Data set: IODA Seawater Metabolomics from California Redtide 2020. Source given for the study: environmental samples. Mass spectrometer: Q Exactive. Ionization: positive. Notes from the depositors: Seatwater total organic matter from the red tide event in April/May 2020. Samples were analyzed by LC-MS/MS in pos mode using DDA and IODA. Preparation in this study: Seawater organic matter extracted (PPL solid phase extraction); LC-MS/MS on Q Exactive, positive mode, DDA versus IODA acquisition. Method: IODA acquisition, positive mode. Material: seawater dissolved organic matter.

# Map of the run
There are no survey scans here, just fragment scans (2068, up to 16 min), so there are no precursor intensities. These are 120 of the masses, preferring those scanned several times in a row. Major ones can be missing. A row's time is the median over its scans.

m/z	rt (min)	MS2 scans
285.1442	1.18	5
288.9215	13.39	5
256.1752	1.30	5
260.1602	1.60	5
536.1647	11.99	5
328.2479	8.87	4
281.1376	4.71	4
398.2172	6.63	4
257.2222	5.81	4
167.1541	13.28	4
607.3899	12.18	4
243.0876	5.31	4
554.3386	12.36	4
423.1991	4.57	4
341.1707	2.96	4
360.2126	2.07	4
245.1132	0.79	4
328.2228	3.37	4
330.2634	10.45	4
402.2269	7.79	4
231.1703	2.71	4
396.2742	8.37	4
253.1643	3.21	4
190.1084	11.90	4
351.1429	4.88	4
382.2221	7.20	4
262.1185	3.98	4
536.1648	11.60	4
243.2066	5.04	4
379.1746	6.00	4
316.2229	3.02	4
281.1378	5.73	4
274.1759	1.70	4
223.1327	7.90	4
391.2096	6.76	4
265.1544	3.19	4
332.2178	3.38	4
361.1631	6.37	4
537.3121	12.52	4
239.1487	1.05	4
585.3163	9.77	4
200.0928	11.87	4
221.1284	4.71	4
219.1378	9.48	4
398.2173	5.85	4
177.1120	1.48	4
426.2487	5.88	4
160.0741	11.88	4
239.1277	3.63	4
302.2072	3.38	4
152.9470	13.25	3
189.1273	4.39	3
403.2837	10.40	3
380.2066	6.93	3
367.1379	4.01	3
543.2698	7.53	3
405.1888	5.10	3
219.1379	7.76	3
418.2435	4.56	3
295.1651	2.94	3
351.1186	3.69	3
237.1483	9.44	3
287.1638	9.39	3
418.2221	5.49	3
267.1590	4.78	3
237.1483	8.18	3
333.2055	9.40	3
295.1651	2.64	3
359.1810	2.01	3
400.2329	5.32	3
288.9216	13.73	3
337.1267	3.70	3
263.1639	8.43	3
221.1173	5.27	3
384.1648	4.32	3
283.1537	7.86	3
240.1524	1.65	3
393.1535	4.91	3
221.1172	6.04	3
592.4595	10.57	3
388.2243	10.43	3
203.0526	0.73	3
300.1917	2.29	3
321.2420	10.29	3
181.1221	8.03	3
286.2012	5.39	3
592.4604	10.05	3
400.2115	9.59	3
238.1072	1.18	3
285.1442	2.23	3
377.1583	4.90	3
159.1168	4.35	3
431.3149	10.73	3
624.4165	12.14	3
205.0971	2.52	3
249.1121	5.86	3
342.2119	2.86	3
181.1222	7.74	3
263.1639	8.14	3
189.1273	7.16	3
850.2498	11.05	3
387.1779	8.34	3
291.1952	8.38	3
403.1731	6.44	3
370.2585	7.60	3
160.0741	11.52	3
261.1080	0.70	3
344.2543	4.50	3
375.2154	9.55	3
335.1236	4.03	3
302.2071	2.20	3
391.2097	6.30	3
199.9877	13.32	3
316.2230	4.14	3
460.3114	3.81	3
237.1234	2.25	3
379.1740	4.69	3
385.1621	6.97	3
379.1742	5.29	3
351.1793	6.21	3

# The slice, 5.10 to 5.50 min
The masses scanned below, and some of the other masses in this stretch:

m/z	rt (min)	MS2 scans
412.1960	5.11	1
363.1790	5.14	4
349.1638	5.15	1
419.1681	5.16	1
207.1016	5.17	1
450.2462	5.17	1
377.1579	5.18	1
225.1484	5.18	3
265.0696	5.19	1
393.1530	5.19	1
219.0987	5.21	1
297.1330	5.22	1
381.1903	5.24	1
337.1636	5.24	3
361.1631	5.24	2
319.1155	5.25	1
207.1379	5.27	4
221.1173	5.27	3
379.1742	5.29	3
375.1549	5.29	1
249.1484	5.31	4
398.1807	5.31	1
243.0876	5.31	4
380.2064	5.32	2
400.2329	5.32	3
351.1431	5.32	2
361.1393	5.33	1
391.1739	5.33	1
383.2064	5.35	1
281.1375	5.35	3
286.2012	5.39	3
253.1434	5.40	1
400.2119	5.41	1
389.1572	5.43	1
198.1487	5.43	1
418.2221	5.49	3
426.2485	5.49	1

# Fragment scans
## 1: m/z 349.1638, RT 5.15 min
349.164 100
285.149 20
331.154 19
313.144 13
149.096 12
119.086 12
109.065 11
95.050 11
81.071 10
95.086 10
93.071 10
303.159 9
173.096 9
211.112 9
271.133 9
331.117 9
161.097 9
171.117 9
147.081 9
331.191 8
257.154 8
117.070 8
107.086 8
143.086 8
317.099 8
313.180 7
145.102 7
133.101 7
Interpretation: Ion formula C19H25O6+; adduct and structure open.
Peak formulas, by exact mass: 81.071 C6H9+ | 93.071 C7H9+ | 95.050 C6H7O+ | 95.086 C7H11+ | 107.086 C8H11+ | 109.065 C7H9O+ | 117.070 C9H9+ | 119.086 C9H11+ | 143.086 C11H11+ | 147.081 C10H11O+ | 149.096 C10H13O+ | 161.097 C11H13O+ (loss of C8H12O5) | 171.117 C13H15+ (loss of C6H10O6) | 173.096 C12H13O+ (loss of C7H12O5) | 211.112 C15H15O+ (loss of C4H10O5) | 257.154 C17H21O2+ (loss of C2H4O4) | 271.133 C17H19O3+ (loss of C2H6O3) | 285.149 C18H21O3+ (loss of CH2O2 + H2O) | 303.159 C18H23O4+ (loss of CH2O2) | 313.144 C19H21O4+ (loss of 2 H2O) | 331.154 C19H23O5+ (loss of H2O) | 349.164 C19H25O6+ precursor

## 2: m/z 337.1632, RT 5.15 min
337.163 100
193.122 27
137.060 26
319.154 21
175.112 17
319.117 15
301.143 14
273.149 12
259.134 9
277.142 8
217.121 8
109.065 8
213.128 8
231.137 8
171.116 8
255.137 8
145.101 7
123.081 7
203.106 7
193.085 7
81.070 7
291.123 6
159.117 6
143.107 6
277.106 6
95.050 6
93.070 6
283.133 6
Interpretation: Mass differences fit H2O to 319.154, 2 H2O to 301.143, CH2O2 + H2O to 273.149, C6H10O5 to 175.112. Candidate ion formulas, none certain: C18H25O6+ 0.78. If right, neutral C18H24O6, [M+H]+. Under C18H25O6+: fragment formulas: 319.154 C18H23O5+, 301.143 C18H21O4+, 291.123 C16H19O5+, 283.133 C18H19O3+, 273.149 C17H21O3+, 259.134 C16H19O3+, 255.137 C17H19O2+, 213.128 C15H17O+, 203.106 C13H15O2+, 193.122 C12H17O2+, 175.112 C12H15O+, 171.116 C13H15+, 159.117 C12H15+, 143.107 C8H15O2+, 137.060 C8H9O2+, 123.081 C8H11O+, 109.065 C7H9O+, 95.050 C6H7O+, 93.070 C7H9+, 81.070 C6H9+. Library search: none.

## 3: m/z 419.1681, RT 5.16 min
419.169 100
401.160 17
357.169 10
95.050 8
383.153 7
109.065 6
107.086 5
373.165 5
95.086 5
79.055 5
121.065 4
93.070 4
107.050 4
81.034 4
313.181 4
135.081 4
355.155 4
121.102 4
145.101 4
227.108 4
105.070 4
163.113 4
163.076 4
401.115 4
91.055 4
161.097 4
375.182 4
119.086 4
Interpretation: Ion formula probably C20H28NaO8+. This scan alone may not settle the call.
Peak formulas, by exact mass: 79.055 C6H7+ | 81.034 C5H5O+ | 91.055 C7H7+ | 93.070 C7H9+ | 95.050 C6H7O+ | 95.086 C7H11+ | 105.070 C8H9+ | 107.050 C7H7O+ | 107.086 C8H11+ | 109.065 C7H9O+ | 119.086 C9H11+ | 121.065 C8H9O+ | 161.097 C11H13O+ | 163.076 C10H11O2+ | 163.113 C11H15O+ | 227.108 C15H15O2+ | 419.169 C20H28NaO8+ precursor

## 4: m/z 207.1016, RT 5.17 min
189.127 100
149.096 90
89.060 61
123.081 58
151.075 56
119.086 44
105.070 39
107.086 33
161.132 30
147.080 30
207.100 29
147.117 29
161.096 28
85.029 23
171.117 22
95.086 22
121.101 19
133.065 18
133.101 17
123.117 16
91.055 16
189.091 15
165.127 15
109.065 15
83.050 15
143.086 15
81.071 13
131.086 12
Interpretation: Ion formula C12H15O3+; adduct and structure open.
Peak formulas, by exact mass: 81.071 C6H9+ (loss of C6H6O3) | 83.050 C5H7O+ (loss of C7H8O2) | 85.029 C4H5O2+ (loss of C8H10O) | 91.055 C7H7+ (loss of C5H8O3) | 95.086 C7H11+ (loss of C5H4O3) | 105.070 C8H9+ (loss of C4H6O3) | 107.086 C8H11+ (loss of C4H4O3) | 109.065 C7H9O+ (loss of C5H6O2) | 119.086 C9H11+ (loss of C3H4O3) | 123.081 C8H11O+ (loss of C4H4O2) | 123.117 C9H15+ (loss of C3O3) | 133.065 C9H9O+ (loss of C3H6O2) | 143.086 C11H11+ (loss of CH2O2 + H2O) | 147.080 C10H11O+ (loss of C2H4O2) | 149.096 C10H13O+ (loss of C2H2O2) | 151.075 C9H11O2+ (loss of C3H4O) | 161.096 C11H13O+ (loss of CH2O2) | 189.091 C12H13O2+ (loss of H2O) | 207.100 C12H15O3+ precursor

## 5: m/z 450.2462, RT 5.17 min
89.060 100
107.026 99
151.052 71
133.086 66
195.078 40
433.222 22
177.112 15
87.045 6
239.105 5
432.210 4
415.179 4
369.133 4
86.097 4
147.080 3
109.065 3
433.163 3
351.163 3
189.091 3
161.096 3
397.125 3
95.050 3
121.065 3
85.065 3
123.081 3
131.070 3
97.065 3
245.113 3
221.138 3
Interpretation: Likely OCCOCCOCCOCCOCCOCCOCCOCCOCCCl (C18H37ClO9, [M+NH4]+). Class: Organooxygen compounds.
Peak formulas, by exact mass: 87.045 C4H7O2+ | 89.060 C4H9O2+ (piece *CCOCCO) | 107.026 C4H8ClO+ (piece *CCOCCCl) | 151.052 C6H12ClO2+ (piece *CCOCCOCCCl) | 177.112 C8H17O4+ (piece *CCOCCOCCOCCO) | 195.078 C8H16ClO3+ (piece *CCOCCOCCOCCCl) | 239.105 C10H20ClO4+ (piece *CCOCCOCCOCCOCCCl) | 433.222 C18H38ClO9+ (loss of NH3)
Possible structures for C18H37ClO9 [M+NH4]+ (probability): OCCOCCOCCOCCOCCOCCOCCOCCOCCCl (76%) | something else (24%)

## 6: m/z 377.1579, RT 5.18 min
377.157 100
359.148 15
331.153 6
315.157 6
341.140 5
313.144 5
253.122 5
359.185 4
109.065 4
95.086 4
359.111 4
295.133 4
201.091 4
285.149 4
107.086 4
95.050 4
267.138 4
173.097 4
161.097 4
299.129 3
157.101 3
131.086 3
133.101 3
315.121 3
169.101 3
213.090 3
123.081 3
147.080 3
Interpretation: Mass differences fit H2O to 359.148, CH2O2 to 331.153. Fragments with one fitting formula: 157.101 C12H13+, 123.081 C8H11O+, 109.065 C7H9O+, 107.086 C8H11+, 95.086 C7H11+, 95.050 C6H7O+. Candidate ion formulas, none certain: C19H22N4NaO3+ 0.12. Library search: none.

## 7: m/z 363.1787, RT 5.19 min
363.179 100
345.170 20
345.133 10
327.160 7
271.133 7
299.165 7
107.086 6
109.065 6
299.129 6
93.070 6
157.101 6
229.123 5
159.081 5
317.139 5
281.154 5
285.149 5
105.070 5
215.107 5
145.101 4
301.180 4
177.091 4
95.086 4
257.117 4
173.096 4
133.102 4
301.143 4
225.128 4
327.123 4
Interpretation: Ion formula probably C20H27O6+.
Peak formulas, by exact mass: 93.070 C7H9+ | 95.086 C7H11+ | 105.070 C8H9+ | 107.086 C8H11+ | 109.065 C7H9O+ | 157.101 C12H13+ | 159.081 C11H11O+ | 173.096 C12H13O+ (loss of C8H14O5) | 177.091 C11H13O2+ (loss of C9H14O4) | 215.107 C14H15O2+ (loss of C6H12O4) | 225.128 C16H17O+ (loss of C4H10O5) | 229.123 C15H17O2+ (loss of C5H10O4) | 257.117 C16H17O3+ (loss of C4H10O3) | 271.133 C17H19O3+ (loss of C3H8O3) | 281.154 C19H21O2+ | 285.149 C18H21O3+ (loss of C2H6O3) | 299.129 C18H19O4+ | 299.165 C19H23O3+ (loss of CH2O2 + H2O) | 301.143 C18H21O4+ (loss of C2H6O2) | 301.180 C19H25O3+ (loss of CH2O3) | 317.139 C18H21O5+ (loss of C2H6O) | 327.160 C20H23O4+ (loss of 2 H2O) | 345.170 C20H25O5+ (loss of H2O) | 363.179 C20H27O6+ precursor

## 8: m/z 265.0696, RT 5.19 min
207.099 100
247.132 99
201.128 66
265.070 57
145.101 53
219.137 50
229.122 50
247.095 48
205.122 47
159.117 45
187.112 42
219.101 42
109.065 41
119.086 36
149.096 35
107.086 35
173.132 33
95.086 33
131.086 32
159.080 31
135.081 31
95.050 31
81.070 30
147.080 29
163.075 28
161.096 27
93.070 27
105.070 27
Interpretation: Ion formula probably C12H10N4NaO2+. This ion alone may not settle the call.

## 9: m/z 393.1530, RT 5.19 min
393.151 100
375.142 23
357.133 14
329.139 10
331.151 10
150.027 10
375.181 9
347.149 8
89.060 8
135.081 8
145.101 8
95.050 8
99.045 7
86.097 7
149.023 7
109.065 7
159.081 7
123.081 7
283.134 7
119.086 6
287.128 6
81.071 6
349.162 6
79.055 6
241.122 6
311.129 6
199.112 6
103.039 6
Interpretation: Mass differences fit H2O to 375.142, 2 H2O to 357.133, CH2O2 to 347.149. Fragments with one fitting formula: 123.081 C8H11O+, 119.086 C9H11+, 109.065 C7H9O+, 103.039 C4H7O3+, 99.045 C5H7O2+, 95.050 C6H7O+, 89.060 C4H9O2+. Often a marker: 89.060 (polyethylene glycol unit); isomers are possible. No confident formula. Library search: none.

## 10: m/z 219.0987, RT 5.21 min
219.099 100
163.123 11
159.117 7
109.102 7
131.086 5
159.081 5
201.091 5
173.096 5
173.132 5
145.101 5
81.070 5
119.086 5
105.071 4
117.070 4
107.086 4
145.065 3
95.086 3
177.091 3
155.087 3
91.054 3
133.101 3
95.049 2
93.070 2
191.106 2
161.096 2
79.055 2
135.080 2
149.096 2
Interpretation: C11H16NaO3+; most likely C11H16O3 as [M+Na]+. No structure assigned.
Peak formulas, by exact mass: 79.055 C6H7+ (loss of C5H9NaO3) | 81.070 C6H9+ (loss of C5H7NaO3) | 91.054 C7H7+ (loss of C4H9NaO3) | 93.070 C7H9+ (loss of C4H7NaO3) | 95.049 C6H7O+ (loss of C5H9NaO2) | 95.086 C7H11+ (loss of C4H5NaO3) | 105.071 C8H9+ (loss of C3H7NaO3) | 107.086 C8H11+ (loss of C3H5NaO3) | 109.102 C8H13+ (loss of C3H3NaO3) | 117.070 C9H9+ | 119.086 C9H11+ (loss of C2H5NaO3) | 145.065 C10H9O+ | 149.096 C10H13O+ (loss of CH3NaO2) | 159.081 C11H11O+ | 161.096 C11H13O+ | 177.091 C11H13O2+ | 219.099 C11H16NaO3+ precursor

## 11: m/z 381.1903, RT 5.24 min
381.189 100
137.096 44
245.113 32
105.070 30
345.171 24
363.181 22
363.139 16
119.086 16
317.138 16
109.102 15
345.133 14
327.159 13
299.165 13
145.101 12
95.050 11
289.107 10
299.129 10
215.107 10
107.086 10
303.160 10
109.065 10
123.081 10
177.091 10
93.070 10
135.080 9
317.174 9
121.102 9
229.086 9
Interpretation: C20H29O7+; most likely C20H28O7 as [M+H]+. No structure assigned.
Peak formulas, by exact mass: 93.070 C7H9+ | 95.050 C6H7O+ | 105.070 C8H9+ | 107.086 C8H11+ | 109.065 C7H9O+ | 109.102 C8H13+ | 119.086 C9H11+ | 123.081 C8H11O+ | 137.096 C9H13O+ | 177.091 C11H13O2+ | 215.107 C14H15O2+ (loss of C6H14O5) | 299.129 C18H19O4+ | 299.165 C19H23O3+ | 303.160 C18H23O4+ (loss of C2H6O3) | 317.138 C18H21O5+ | 327.159 C20H23O4+ (loss of 3 H2O) | 345.171 C20H25O5+ (loss of 2 H2O) | 363.181 C20H27O6+ (loss of H2O) | 381.189 C20H29O7+ precursor

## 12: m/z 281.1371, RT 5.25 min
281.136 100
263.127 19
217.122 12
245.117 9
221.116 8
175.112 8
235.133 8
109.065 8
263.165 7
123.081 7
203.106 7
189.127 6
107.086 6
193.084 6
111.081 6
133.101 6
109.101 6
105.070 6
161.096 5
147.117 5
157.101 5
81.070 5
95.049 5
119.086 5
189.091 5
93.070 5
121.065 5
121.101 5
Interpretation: Mass differences fit H2O to 263.127, 2 H2O to 245.117, C2H4O2 to 221.116, CH2O2 + H2O to 217.122. Fragments with one fitting formula: 147.117 C11H15+, 123.081 C8H11O+, 121.065 C8H9O+, 119.086 C9H11+, 111.081 C7H11O+, 109.101 C8H13+, 109.065 C7H9O+, 107.086 C8H11+, 105.070 C8H9+, 95.049 C6H7O+, 93.070 C7H9+, 81.070 C6H9+. No confident formula. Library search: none.

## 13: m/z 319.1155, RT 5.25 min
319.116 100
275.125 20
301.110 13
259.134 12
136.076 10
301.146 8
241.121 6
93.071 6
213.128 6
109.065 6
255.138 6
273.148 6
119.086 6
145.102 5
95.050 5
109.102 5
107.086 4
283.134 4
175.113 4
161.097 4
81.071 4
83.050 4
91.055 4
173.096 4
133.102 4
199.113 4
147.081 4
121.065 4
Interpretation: Fragments with one fitting formula: 136.076 C8H10NO+, 121.065 C8H9O+, 119.086 C9H11+, 109.102 C8H13+, 109.065 C7H9O+, 107.086 C8H11+, 95.050 C6H7O+, 91.055 C7H7+, 83.050 C5H7O+, 81.071 C6H9+. Often a marker: 136.076 (tyrosine immonium), 91.055 (benzyl or tropylium); isomers are possible. No confident formula. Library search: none.

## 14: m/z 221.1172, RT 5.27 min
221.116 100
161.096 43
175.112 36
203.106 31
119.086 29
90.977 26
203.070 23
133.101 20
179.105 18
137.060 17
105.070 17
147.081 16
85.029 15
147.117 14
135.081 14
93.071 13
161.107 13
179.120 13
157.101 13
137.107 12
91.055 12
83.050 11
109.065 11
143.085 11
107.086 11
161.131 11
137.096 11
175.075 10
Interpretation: C13H17O3+; most likely C13H16O3 as [M+H]+. No structure assigned.
Peak formulas, by exact mass: 83.050 C5H7O+ (loss of C8H10O2) | 85.029 C4H5O2+ (loss of C9H12O) | 91.055 C7H7+ (loss of C6H10O3) | 93.071 C7H9+ (loss of C6H8O3) | 105.070 C8H9+ (loss of C5H8O3) | 107.086 C8H11+ (loss of C5H6O3) | 109.065 C7H9O+ (loss of C6H8O2) | 119.086 C9H11+ (loss of C4H6O3) | 137.060 C8H9O2+ (loss of C5H8O) | 137.096 C9H13O+ (loss of C4H4O2) | 143.085 C11H11+ (loss of C2H6O3) | 147.081 C10H11O+ (loss of C3H6O2) | 147.117 C11H15+ (loss of C2H2O3) | 157.101 C12H13+ (loss of CH2O2 + H2O) | 161.096 C11H13O+ (loss of C2H4O2) | 175.075 C11H11O2+ (loss of C2H6O) | 175.112 C12H15O+ (loss of CH2O2) | 203.106 C13H15O2+ (loss of H2O) | 221.116 C13H17O3+ precursor

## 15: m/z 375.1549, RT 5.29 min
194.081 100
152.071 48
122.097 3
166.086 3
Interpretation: C19H23N2O6+; most likely C19H22N2O6 as [M+H]+. No structure assigned.
Peak formulas, by exact mass: 152.071 C8H10NO2+ | 194.081 C10H12NO3+ (loss of C9H11NO3)
Possible structures for C19H22N2O6 [M+H]+ (probability): Cc1c(C=O)[nH]c(Cc2[nH]c(C=O)c(C)c2CCC(=O)O)c1CCC(=O)O (46%) | Cc1c(Cc2[nH]c(C=O)c(CCC(=O)O)c2C)[nH]c(C=O)c1CCC(=O)O (in silico) (3%) | something else (51%)

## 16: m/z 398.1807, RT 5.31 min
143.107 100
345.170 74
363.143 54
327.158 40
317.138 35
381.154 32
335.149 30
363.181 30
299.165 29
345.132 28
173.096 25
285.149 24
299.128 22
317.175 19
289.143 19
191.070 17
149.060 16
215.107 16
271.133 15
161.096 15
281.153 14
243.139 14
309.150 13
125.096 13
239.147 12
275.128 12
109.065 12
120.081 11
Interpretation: C19H28NO8+; most likely C19H24O8 as [M+NH4]+. No structure assigned.
Peak formulas, by exact mass: 109.065 C7H9O+ | 125.096 C8H13O+ | 143.107 C8H15O2+ | 149.060 C9H9O2+ | 161.096 C11H13O+ | 173.096 C12H13O+ | 191.070 C11H11O3+ | 215.107 C14H15O2+ (loss of C5H13NO6) | 243.139 C16H19O2+ (loss of C3H9NO6) | 271.133 C17H19O3+ | 275.128 C16H19O4+ (loss of C3H9NO4) | 285.149 C18H21O3+ | 289.143 C17H21O4+ (loss of C2H7NO4) | 299.128 C18H19O4+ | 317.138 C18H21O5+ | 335.149 C18H23O6+ (loss of CH5NO2) | 363.143 C19H23O7+ (loss of H2O + NH3) | 381.154 C19H25O8+ (loss of NH3)

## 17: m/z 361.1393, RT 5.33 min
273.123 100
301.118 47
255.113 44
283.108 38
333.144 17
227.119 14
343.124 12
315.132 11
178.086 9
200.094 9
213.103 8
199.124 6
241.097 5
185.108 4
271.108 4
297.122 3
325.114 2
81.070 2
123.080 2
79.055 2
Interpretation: C18H21N2O6+; most likely C18H20N2O6 as [M+H]+. No structure assigned.
Peak formulas, by exact mass: 178.086 C10H12NO2+ (loss of C8H9NO4) | 185.108 C12H13N2+ (loss of C6H8O6) | 199.124 C13H15N2+ (loss of C5H6O6) | 213.103 C13H13N2O+ (loss of C5H8O5) | 227.119 C14H15N2O+ (loss of C4H6O5) | 241.097 C14H13N2O2+ (loss of C4H8O4) | 255.113 C15H15N2O2+ (loss of C3H6O4) | 273.123 C15H17N2O3+ (loss of C3H4O3) | 283.108 C16H15N2O3+ (loss of C2H6O3) | 301.118 C16H17N2O4+ (loss of C2H4O2) | 333.144 C17H21N2O5+ (loss of CO)
Possible structures for C18H20N2O6 [M+H]+ (probability): CC1=C(CCC(=O)O)C(=Cc2[nH]c(C=O)c(C)c2CCC(=O)O)NC1=O (in silico) (9%) | Cc1c(-c2[nH]c(C=O)c(CCC(=O)O)c2C)[nH]c(C=O)c1CCC(=O)O (in silico) (3%) | Cc1c(C=O)[nH]c(-c2[nH]c(C=O)c(C)c2CCC(=O)O)c1CCC(=O)O (in silico) (3%) | something else (85%)

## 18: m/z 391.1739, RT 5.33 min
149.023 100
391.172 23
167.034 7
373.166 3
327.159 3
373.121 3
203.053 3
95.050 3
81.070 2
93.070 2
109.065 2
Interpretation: Candidate ion formulas, none certain: C21H27O7+ 0.88. If right, neutral C21H26O7, [M+H]+. Under C21H27O7+: peaks explained: 167.034 C8H7O4+, 149.023 C8H5O3+. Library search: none.

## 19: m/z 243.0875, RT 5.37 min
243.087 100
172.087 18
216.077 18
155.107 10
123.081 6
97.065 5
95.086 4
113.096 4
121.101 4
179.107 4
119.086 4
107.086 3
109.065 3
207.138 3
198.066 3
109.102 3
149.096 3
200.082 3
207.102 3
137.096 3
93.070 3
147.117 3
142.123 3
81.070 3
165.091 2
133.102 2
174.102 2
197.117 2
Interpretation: [M+H]+ of C12H10N4O2; probably lumichrome, Cc1cc2nc3[nH]c(=O)[nH]c(=O)c3nc2cc1C or a near isomer.

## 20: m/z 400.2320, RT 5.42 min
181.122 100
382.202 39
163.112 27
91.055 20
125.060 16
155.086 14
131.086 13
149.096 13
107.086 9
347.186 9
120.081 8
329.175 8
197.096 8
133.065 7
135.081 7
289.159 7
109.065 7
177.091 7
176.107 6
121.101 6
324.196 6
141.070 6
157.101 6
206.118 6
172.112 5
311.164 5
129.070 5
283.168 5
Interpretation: C20H34NO7+; most likely C20H30O7 as [M+NH4]+. No structure assigned.
Peak formulas, by exact mass: 91.055 C7H7+ | 107.086 C8H11+ | 109.065 C7H9O+ | 125.060 C7H9O2+ | 129.070 C10H9+ | 133.065 C9H9O+ | 141.070 C11H9+ | 149.096 C10H13O+ | 155.086 C12H11+ | 157.101 C12H13+ | 163.112 C11H15O+ | 172.112 C12H14N+ | 176.107 C11H14NO+ | 177.091 C11H13O2+ | 181.122 C11H17O2+ | 197.096 C14H13O+ | 206.118 C12H16NO2+ (loss of C8H18O5) | 311.164 C20H23O3+ | 329.175 C20H25O4+ | 347.186 C20H27O5+ (loss of 2 H2O + NH3)

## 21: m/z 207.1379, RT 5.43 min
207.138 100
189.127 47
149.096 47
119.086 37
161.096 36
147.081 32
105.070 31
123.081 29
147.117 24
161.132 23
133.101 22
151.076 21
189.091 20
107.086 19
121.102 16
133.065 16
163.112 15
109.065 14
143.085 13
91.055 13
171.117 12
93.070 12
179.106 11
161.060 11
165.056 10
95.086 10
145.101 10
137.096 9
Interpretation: Ion formula C13H19O2+; adduct and structure open.
Peak formulas, by exact mass: 91.055 C7H7+ (loss of C6H12O2) | 93.070 C7H9+ (loss of C6H10O2) | 95.086 C7H11+ (loss of C6H8O2) | 105.070 C8H9+ (loss of C5H10O2) | 107.086 C8H11+ (loss of C5H8O2) | 109.065 C7H9O+ (loss of C6H10O) | 119.086 C9H11+ (loss of C4H8O2) | 123.081 C8H11O+ (loss of C5H8O) | 133.065 C9H9O+ (loss of C4H10O) | 137.096 C9H13O+ (loss of C4H6O) | 143.085 C11H11+ | 147.081 C10H11O+ (loss of C3H8O) | 147.117 C11H15+ (loss of C2H4O2) | 149.096 C10H13O+ (loss of C3H6O) | 151.076 C9H11O2+ (loss of C4H8) | 161.096 C11H13O+ (loss of C2H6O) | 161.132 C12H17+ (loss of CH2O2) | 163.112 C11H15O+ (loss of C2H4O) | 171.117 C13H15+ (loss of 2 H2O) | 189.127 C13H17O+ (loss of H2O) | 207.138 C13H19O2+ precursor

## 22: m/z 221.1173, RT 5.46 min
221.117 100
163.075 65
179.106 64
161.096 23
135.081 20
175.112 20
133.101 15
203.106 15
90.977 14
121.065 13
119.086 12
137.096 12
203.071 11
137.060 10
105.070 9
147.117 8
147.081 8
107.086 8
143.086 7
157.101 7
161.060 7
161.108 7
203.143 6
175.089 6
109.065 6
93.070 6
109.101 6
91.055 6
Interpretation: Ion formula C13H17O3+; adduct and structure open.
Peak formulas, by exact mass: 91.055 C7H7+ (loss of C6H10O3) | 93.070 C7H9+ (loss of C6H8O3) | 105.070 C8H9+ (loss of C5H8O3) | 107.086 C8H11+ (loss of C5H6O3) | 109.065 C7H9O+ (loss of C6H8O2) | 109.101 C8H13+ (loss of C5H4O3) | 119.086 C9H11+ (loss of C4H6O3) | 121.065 C8H9O+ (loss of C5H8O2) | 137.060 C8H9O2+ (loss of C5H8O) | 137.096 C9H13O+ (loss of C4H4O2) | 143.086 C11H11+ (loss of C2H6O3) | 147.081 C10H11O+ (loss of C3H6O2) | 147.117 C11H15+ (loss of C2H2O3) | 157.101 C12H13+ (loss of CH2O2 + H2O) | 161.060 C10H9O2+ (loss of C3H8O) | 161.096 C11H13O+ (loss of C2H4O2) | 163.075 C10H11O2+ (loss of C3H6O) | 175.112 C12H15O+ (loss of CH2O2) | 179.106 C11H15O2+ (loss of C2H2O) | 203.106 C13H15O2+ (loss of H2O) | 221.117 C13H17O3+ precursor

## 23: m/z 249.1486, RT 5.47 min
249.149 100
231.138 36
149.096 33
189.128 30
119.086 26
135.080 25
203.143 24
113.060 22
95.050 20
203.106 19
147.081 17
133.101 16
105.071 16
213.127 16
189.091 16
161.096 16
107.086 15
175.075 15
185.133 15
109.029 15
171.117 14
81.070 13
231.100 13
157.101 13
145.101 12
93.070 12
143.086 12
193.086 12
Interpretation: C15H21O3+; most likely C15H20O3 as [M+H]+. No structure assigned.
Peak formulas, by exact mass: 81.070 C6H9+ (loss of C9H12O3) | 93.070 C7H9+ (loss of C8H12O3) | 95.050 C6H7O+ (loss of C9H14O2) | 105.071 C8H9+ (loss of C7H12O3) | 107.086 C8H11+ (loss of C7H10O3) | 109.029 C6H5O2+ (loss of C9H16O) | 113.060 C6H9O2+ (loss of C9H12O) | 119.086 C9H11+ (loss of C6H10O3) | 143.086 C11H11+ (loss of C4H10O3) | 147.081 C10H11O+ (loss of C5H10O2) | 149.096 C10H13O+ (loss of C5H8O2) | 157.101 C12H13+ (loss of C3H8O3) | 161.096 C11H13O+ (loss of C4H8O2) | 171.117 C13H15+ (loss of C2H6O3) | 175.075 C11H11O2+ (loss of C4H10O) | 185.133 C14H17+ (loss of CH2O2 + H2O) | 189.091 C12H13O2+ (loss of C3H8O) | 189.128 C13H17O+ (loss of C2H4O2) | 193.086 C11H13O3+ (loss of C4H8) | 203.143 C14H19O+ (loss of CH2O2) | 213.127 C15H17O+ (loss of 2 H2O) | 231.138 C15H19O2+ (loss of H2O) | 249.149 C15H21O3+ precursor

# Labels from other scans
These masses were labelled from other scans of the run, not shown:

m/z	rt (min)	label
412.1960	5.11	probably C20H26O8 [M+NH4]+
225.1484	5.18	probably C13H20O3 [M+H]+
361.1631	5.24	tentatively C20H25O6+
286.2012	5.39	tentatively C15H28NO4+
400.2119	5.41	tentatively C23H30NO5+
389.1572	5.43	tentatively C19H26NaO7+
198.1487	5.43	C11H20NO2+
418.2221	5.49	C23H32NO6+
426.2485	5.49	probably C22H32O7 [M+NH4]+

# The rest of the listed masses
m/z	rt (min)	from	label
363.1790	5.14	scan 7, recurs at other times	tentatively C20H27O6+ (perhaps background, or a peak's tail)
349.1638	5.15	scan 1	C19H25O6+
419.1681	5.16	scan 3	tentatively C20H28NaO8+
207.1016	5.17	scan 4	C12H15O3+
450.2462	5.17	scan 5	likely OCCOCCOCCOCCOCCOCCOCCOCCOCCCl, C18H37ClO9 [M+NH4]+, usually a lab contaminant
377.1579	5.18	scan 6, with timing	probably [M+H-H2O]+ of the molecule that gives 412.1960 (C20H26O8)
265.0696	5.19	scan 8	tentatively C12H10N4NaO2+
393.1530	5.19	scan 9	not assigned
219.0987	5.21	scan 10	probably C11H16O3 [M+Na]+
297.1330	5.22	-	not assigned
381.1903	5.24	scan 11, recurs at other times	probably C20H28O7 [M+H]+ (perhaps background, or a peak's tail)
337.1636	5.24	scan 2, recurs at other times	not assigned (perhaps background, or a peak's tail)
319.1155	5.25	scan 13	not assigned
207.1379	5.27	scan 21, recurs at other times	C13H19O2+ (perhaps background, or a peak's tail)
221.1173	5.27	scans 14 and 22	probably C13H16O3 [M+H]+
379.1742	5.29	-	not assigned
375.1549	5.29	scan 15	probably C19H22N2O6 [M+H]+
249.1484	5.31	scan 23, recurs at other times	probably C15H20O3 [M+H]+ (perhaps background, or a peak's tail)
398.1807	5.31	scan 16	probably C19H24O8 [M+NH4]+
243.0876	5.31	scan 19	likely lumichrome or an isomer, C12H10N4O2 [M+H]+
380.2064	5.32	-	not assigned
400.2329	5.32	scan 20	probably C20H30O7 [M+NH4]+
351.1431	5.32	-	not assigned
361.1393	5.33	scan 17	probably C18H20N2O6 [M+H]+
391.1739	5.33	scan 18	not assigned
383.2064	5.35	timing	probably [M+H]+ of the molecule that gives 400.2329 (C20H30O7)
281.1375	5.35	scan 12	not assigned
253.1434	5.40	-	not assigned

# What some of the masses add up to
- At 5.11 min, 2 masses probably come from one molecule, C20H26O8: 412.1960 [M+NH4]+ and 377.1579 [M+H-H2O]+.
- At 5.32 min, 2 masses probably come from one molecule, C20H30O7: 400.2329 [M+NH4]+ and 383.2064 [M+H]+.